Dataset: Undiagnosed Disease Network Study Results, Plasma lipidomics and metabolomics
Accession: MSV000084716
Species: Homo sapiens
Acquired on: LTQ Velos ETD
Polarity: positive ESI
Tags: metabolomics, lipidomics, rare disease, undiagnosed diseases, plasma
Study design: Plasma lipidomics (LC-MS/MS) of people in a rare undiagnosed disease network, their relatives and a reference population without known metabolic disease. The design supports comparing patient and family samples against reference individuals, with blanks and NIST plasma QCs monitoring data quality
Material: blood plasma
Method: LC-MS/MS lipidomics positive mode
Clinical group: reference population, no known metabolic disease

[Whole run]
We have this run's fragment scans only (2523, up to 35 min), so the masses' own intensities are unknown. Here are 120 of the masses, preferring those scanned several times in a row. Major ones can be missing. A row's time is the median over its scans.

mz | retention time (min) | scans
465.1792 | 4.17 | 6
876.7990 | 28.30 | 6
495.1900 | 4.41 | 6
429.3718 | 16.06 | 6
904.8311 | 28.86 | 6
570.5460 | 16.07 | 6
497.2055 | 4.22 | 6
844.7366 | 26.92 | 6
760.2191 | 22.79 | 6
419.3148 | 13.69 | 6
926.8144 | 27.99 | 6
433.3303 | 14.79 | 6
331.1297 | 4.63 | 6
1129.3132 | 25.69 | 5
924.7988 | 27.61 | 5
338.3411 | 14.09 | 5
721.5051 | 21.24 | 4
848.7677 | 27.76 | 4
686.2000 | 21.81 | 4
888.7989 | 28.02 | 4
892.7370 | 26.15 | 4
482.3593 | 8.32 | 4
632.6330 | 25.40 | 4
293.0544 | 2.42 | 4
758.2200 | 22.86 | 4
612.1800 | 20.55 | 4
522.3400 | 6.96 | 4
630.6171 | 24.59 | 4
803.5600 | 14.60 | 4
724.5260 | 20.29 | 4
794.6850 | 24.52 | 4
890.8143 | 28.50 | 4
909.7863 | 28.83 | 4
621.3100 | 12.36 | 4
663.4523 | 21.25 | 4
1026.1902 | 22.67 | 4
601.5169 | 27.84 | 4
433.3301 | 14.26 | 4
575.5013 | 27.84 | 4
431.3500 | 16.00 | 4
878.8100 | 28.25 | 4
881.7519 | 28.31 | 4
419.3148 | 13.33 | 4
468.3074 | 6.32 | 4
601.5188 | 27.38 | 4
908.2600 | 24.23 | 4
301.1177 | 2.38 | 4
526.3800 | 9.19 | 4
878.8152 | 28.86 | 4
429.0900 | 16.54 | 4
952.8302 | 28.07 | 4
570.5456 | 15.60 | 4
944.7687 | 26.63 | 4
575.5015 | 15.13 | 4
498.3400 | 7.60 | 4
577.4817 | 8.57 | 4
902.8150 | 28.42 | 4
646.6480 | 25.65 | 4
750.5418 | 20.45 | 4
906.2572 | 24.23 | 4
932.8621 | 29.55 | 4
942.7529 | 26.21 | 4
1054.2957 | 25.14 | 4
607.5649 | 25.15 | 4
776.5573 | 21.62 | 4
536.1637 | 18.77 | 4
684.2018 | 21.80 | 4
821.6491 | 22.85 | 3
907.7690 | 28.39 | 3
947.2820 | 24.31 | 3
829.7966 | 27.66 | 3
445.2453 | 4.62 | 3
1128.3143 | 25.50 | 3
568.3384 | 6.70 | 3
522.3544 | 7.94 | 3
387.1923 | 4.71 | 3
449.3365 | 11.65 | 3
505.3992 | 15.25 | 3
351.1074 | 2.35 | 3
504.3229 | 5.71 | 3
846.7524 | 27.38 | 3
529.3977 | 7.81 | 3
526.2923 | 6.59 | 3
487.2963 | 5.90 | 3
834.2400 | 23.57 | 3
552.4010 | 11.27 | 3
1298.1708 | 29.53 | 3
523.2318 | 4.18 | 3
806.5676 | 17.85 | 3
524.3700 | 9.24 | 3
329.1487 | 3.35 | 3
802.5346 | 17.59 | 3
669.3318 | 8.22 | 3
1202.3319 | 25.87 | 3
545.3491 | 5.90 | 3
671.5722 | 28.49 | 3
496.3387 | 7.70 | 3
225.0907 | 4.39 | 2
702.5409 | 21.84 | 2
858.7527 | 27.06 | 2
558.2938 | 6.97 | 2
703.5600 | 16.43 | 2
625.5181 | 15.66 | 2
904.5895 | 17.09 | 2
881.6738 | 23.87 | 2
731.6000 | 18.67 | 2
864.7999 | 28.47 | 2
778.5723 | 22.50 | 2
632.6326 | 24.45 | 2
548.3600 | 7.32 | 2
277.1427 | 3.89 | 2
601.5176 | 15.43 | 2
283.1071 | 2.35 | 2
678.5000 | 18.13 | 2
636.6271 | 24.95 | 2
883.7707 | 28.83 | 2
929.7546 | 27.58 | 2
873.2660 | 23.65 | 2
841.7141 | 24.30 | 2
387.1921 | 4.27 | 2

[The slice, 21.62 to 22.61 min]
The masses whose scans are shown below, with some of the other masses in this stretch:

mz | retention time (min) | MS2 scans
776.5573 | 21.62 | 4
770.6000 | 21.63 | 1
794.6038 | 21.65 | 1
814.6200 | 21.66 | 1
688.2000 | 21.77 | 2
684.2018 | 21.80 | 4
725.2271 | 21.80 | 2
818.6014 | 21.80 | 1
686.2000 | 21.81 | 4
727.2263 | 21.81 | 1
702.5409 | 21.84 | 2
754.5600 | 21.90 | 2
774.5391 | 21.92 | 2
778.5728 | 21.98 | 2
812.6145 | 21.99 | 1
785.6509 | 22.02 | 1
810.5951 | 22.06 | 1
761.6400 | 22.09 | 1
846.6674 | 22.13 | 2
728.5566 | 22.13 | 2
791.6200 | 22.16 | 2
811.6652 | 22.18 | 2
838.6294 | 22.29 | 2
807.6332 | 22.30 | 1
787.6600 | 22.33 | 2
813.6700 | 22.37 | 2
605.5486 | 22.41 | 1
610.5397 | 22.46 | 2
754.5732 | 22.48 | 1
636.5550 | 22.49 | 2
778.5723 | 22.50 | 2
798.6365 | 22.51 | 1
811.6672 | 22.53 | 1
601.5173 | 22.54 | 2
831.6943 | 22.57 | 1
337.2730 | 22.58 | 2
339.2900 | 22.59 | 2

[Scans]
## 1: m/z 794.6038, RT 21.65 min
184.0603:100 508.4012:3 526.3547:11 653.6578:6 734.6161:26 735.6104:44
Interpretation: Best ion formula, uncertain: C46H85NO7P+. Confidence 0.82.
Peak assignments: m/z 184.0603 C8H10NO4+

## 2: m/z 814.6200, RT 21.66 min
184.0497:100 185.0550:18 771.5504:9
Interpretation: Best ion formula, uncertain: C46H87NO8P+. The selected precursor is its M+2 isotope peak. Confidence 0.67.

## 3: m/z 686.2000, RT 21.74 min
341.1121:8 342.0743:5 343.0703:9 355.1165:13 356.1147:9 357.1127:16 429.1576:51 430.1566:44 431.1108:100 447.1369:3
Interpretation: Reads as siloxane background ion. This scan alone may not settle the call. Confidence 0.93.

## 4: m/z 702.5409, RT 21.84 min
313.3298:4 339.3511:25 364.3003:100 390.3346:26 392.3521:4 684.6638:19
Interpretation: Likely formula C39H76NO7P ([M+H]+, ion C39H77NO7P+). Confidence 0.92. Likely class: Glycerophospholipids. This scan alone may not settle the call.
Peak assignments: m/z 364.3003 C26H38N+; m/z 390.3346 C25H44NO2+; m/z 392.3521 C25H46NO2+

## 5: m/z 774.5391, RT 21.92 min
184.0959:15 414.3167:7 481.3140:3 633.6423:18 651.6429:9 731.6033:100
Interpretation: The ion is C43H78NNaO7P+. This ion alone may not settle the call. Some main peaks are unassigned, so the spectrum may be mixed.

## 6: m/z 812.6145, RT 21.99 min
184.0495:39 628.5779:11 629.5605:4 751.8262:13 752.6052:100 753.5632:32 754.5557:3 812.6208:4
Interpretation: The ion is C46H87NO8P+. This scan alone may not settle the call.

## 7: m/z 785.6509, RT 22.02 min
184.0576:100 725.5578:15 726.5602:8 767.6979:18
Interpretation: Best ion formula, uncertain: C45H90N2O6P+. Some main peaks are unassigned, so the spectrum may be mixed.

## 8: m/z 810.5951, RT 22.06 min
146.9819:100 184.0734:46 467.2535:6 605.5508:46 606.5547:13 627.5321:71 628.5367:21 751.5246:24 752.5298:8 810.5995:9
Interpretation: Best ion formula, uncertain: C44H86NNaO8P+. This scan alone may not settle the call. Confidence 0.86.
Peak assignments: m/z 146.9819 C2H5NaO4P+; m/z 467.2535 C23H41NaO6P+; m/z 605.5508 C39H73O4+; m/z 751.5246 C41H77NaO8P+ (loss of C3H9N); m/z 810.5995 C44H86NNaO8P+ (precursor)

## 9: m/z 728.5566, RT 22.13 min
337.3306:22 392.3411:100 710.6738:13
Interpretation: The ion is C41H79NO7P+. This scan alone may not settle the call. Confidence 0.97.

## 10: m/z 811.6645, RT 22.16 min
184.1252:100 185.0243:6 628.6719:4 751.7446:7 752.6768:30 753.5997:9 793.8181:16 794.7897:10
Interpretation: Likely formula C47H91N2O6P ([M+H]+, ion C47H92N2O6P+). This scan alone may not settle the call. Confidence 0.74.

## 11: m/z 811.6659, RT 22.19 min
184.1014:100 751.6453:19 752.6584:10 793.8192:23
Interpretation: Probably SM 42:3;O2, C47H91N2O6P, as [M+H]+. This scan alone may not settle the call. Confidence 0.87.
Peak assignments: m/z 751.6453 C45H88N2O4P+ (loss of C2H4O2)

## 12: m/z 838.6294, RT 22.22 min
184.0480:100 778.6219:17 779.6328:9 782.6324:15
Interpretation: Best ion formula, uncertain: C48H89NO8P+. This scan alone may not settle the call.

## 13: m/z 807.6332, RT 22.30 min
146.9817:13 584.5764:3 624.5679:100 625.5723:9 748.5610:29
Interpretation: A weak lead: SM 40:2;O2, C45H89N2O6P, [M+Na]+. Confidence 0.51.
Peak assignments: m/z 146.9817 C2H5NaO4P+; m/z 624.5679 C40H75NNaO2+; m/z 748.5610 C42H80NNaO6P+ (loss of C3H9N)

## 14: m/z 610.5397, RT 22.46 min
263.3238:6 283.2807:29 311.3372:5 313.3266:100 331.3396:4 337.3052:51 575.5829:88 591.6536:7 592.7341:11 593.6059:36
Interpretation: The ion is C37H72NO5+. This scan alone may not settle the call. Some main peaks are unassigned, so the spectrum may be mixed.

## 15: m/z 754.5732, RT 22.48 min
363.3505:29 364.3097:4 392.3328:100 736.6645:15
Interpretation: Best ion formula, uncertain: C43H81NO7P+. This scan alone may not settle the call.

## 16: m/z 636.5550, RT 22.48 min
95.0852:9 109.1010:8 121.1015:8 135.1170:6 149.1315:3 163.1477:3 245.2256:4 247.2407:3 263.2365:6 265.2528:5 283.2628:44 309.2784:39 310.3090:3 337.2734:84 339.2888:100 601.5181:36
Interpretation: diacylglycerol; DG 18:1_18:2; C39H70O5; [M+NH4]+.
Peak assignments: m/z 95.0852 C7H11+; m/z 109.1010 C8H13+; m/z 121.1015 C9H13+; m/z 135.1170 C10H15+; m/z 263.2365 C18H31O+; m/z 265.2528 C18H33O+; m/z 283.2628 C18H35O2+; m/z 309.2784 C20H37O2+; m/z 337.2734 C21H37O3+; m/z 339.2888 C21H39O3+; m/z 601.5181 C39H69O4+ (loss of H2O + NH3)

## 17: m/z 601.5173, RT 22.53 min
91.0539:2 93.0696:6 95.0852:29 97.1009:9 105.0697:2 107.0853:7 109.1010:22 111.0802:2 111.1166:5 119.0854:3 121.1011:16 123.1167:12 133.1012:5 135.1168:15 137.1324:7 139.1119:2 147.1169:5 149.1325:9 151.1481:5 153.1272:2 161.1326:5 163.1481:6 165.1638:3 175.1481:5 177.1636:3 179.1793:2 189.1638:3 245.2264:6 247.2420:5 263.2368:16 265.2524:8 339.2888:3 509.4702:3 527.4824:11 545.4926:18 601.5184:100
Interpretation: Comes out with scan 16, and together they fit one molecule, C39H70O5, as [M+NH4]+ there and [M+H-H2O]+ here. The ion is then C39H69O4+.
Peak assignments: m/z 91.0539 C7H7+; m/z 93.0696 C7H9+; m/z 95.0852 C7H11+; m/z 97.1009 C7H13+; m/z 105.0697 C8H9+; m/z 107.0853 C8H11+; m/z 109.1010 C8H13+; m/z 111.0802 C7H11O+; m/z 111.1166 C8H15+; m/z 119.0854 C9H11+; m/z 121.1011 C9H13+; m/z 123.1167 C9H15+; m/z 133.1012 C10H13+; m/z 135.1168 C10H15+; m/z 137.1324 C10H17+; m/z 139.1119 C9H15O+; m/z 147.1169 C11H15+; m/z 149.1325 C11H17+; m/z 151.1481 C11H19+; m/z 153.1272 C10H17O+; m/z 161.1326 C12H17+; m/z 163.1481 C12H19+; m/z 165.1638 C12H21+; m/z 175.1481 C13H19+; m/z 177.1636 C13H21+; m/z 179.1793 C13H23+; m/z 189.1638 C14H21+; m/z 245.2264 C18H29+; m/z 247.2420 C18H31+; m/z 263.2368 C18H31O+; m/z 265.2524 C18H33O+; m/z 339.2888 C21H39O3+; m/z 509.4702 C36H61O+ (loss of C3H8O3); m/z 527.4824 C36H63O2+ (loss of C3H6O2); m/z 545.4926 C36H65O3+ (loss of C3H4O); m/z 601.5184 C39H69O4+ (precursor)

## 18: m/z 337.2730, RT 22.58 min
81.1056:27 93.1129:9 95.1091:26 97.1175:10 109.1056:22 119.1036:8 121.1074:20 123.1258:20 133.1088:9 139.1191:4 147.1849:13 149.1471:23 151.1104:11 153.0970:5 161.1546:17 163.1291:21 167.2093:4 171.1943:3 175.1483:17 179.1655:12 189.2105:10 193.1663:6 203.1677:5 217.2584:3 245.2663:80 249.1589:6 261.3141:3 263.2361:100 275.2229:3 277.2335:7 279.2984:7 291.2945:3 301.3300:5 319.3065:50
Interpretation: The ion is C21H37O3+. Some main peaks are unassigned, so the spectrum may be mixed.

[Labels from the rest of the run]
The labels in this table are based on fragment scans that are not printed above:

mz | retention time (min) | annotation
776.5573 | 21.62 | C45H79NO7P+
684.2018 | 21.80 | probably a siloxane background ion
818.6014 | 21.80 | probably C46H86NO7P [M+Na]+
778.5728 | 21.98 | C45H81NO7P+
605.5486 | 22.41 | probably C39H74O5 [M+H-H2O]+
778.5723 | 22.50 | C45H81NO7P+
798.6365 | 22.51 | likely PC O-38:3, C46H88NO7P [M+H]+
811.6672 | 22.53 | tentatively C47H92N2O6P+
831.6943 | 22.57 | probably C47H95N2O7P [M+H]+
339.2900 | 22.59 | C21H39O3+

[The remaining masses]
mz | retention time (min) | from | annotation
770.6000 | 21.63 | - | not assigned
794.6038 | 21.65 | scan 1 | tentatively C46H85NO7P+
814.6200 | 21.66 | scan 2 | perhaps an isotope peak of C46H87NO8P+
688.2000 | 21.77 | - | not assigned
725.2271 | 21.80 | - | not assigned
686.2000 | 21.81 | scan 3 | probably a siloxane background ion
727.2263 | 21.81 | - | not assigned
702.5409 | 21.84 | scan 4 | probably C39H76NO7P [M+H]+
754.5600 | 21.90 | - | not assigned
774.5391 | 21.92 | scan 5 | probably C43H78NNaO7P+ (the spectrum may be mixed)
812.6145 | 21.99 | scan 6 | probably C46H87NO8P+
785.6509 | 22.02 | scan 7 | tentatively C45H90N2O6P+ (the spectrum may be mixed)
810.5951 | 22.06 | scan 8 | tentatively C44H86NNaO8P+
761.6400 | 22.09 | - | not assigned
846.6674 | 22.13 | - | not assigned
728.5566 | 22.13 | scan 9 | probably C41H79NO7P+
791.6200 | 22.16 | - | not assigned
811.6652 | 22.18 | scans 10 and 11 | likely SM 42:3;O2, C47H91N2O6P [M+H]+
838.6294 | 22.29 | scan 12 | tentatively C48H89NO8P+
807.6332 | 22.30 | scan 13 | tentatively SM 40:2;O2, C45H89N2O6P [M+Na]+
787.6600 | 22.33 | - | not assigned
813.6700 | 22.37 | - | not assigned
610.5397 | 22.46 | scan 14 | probably C37H72NO5+ (the spectrum may be mixed)
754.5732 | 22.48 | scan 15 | tentatively C43H81NO7P+
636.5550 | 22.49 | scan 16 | DG 18:1_18:2, C39H70O5 [M+NH4]+
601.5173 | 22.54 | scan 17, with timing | probably [M+H-H2O]+ of the molecule that gives 636.5550 (DG 18:1_18:2)
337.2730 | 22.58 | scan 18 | probably C21H37O3+ (the spectrum may be mixed)

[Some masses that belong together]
- At 22.49 min, 2 masses probably come from one molecule, DG 18:1_18:2 (C39H70O5): 636.5550 [M+NH4]+ and 601.5173 [M+H-H2O]+.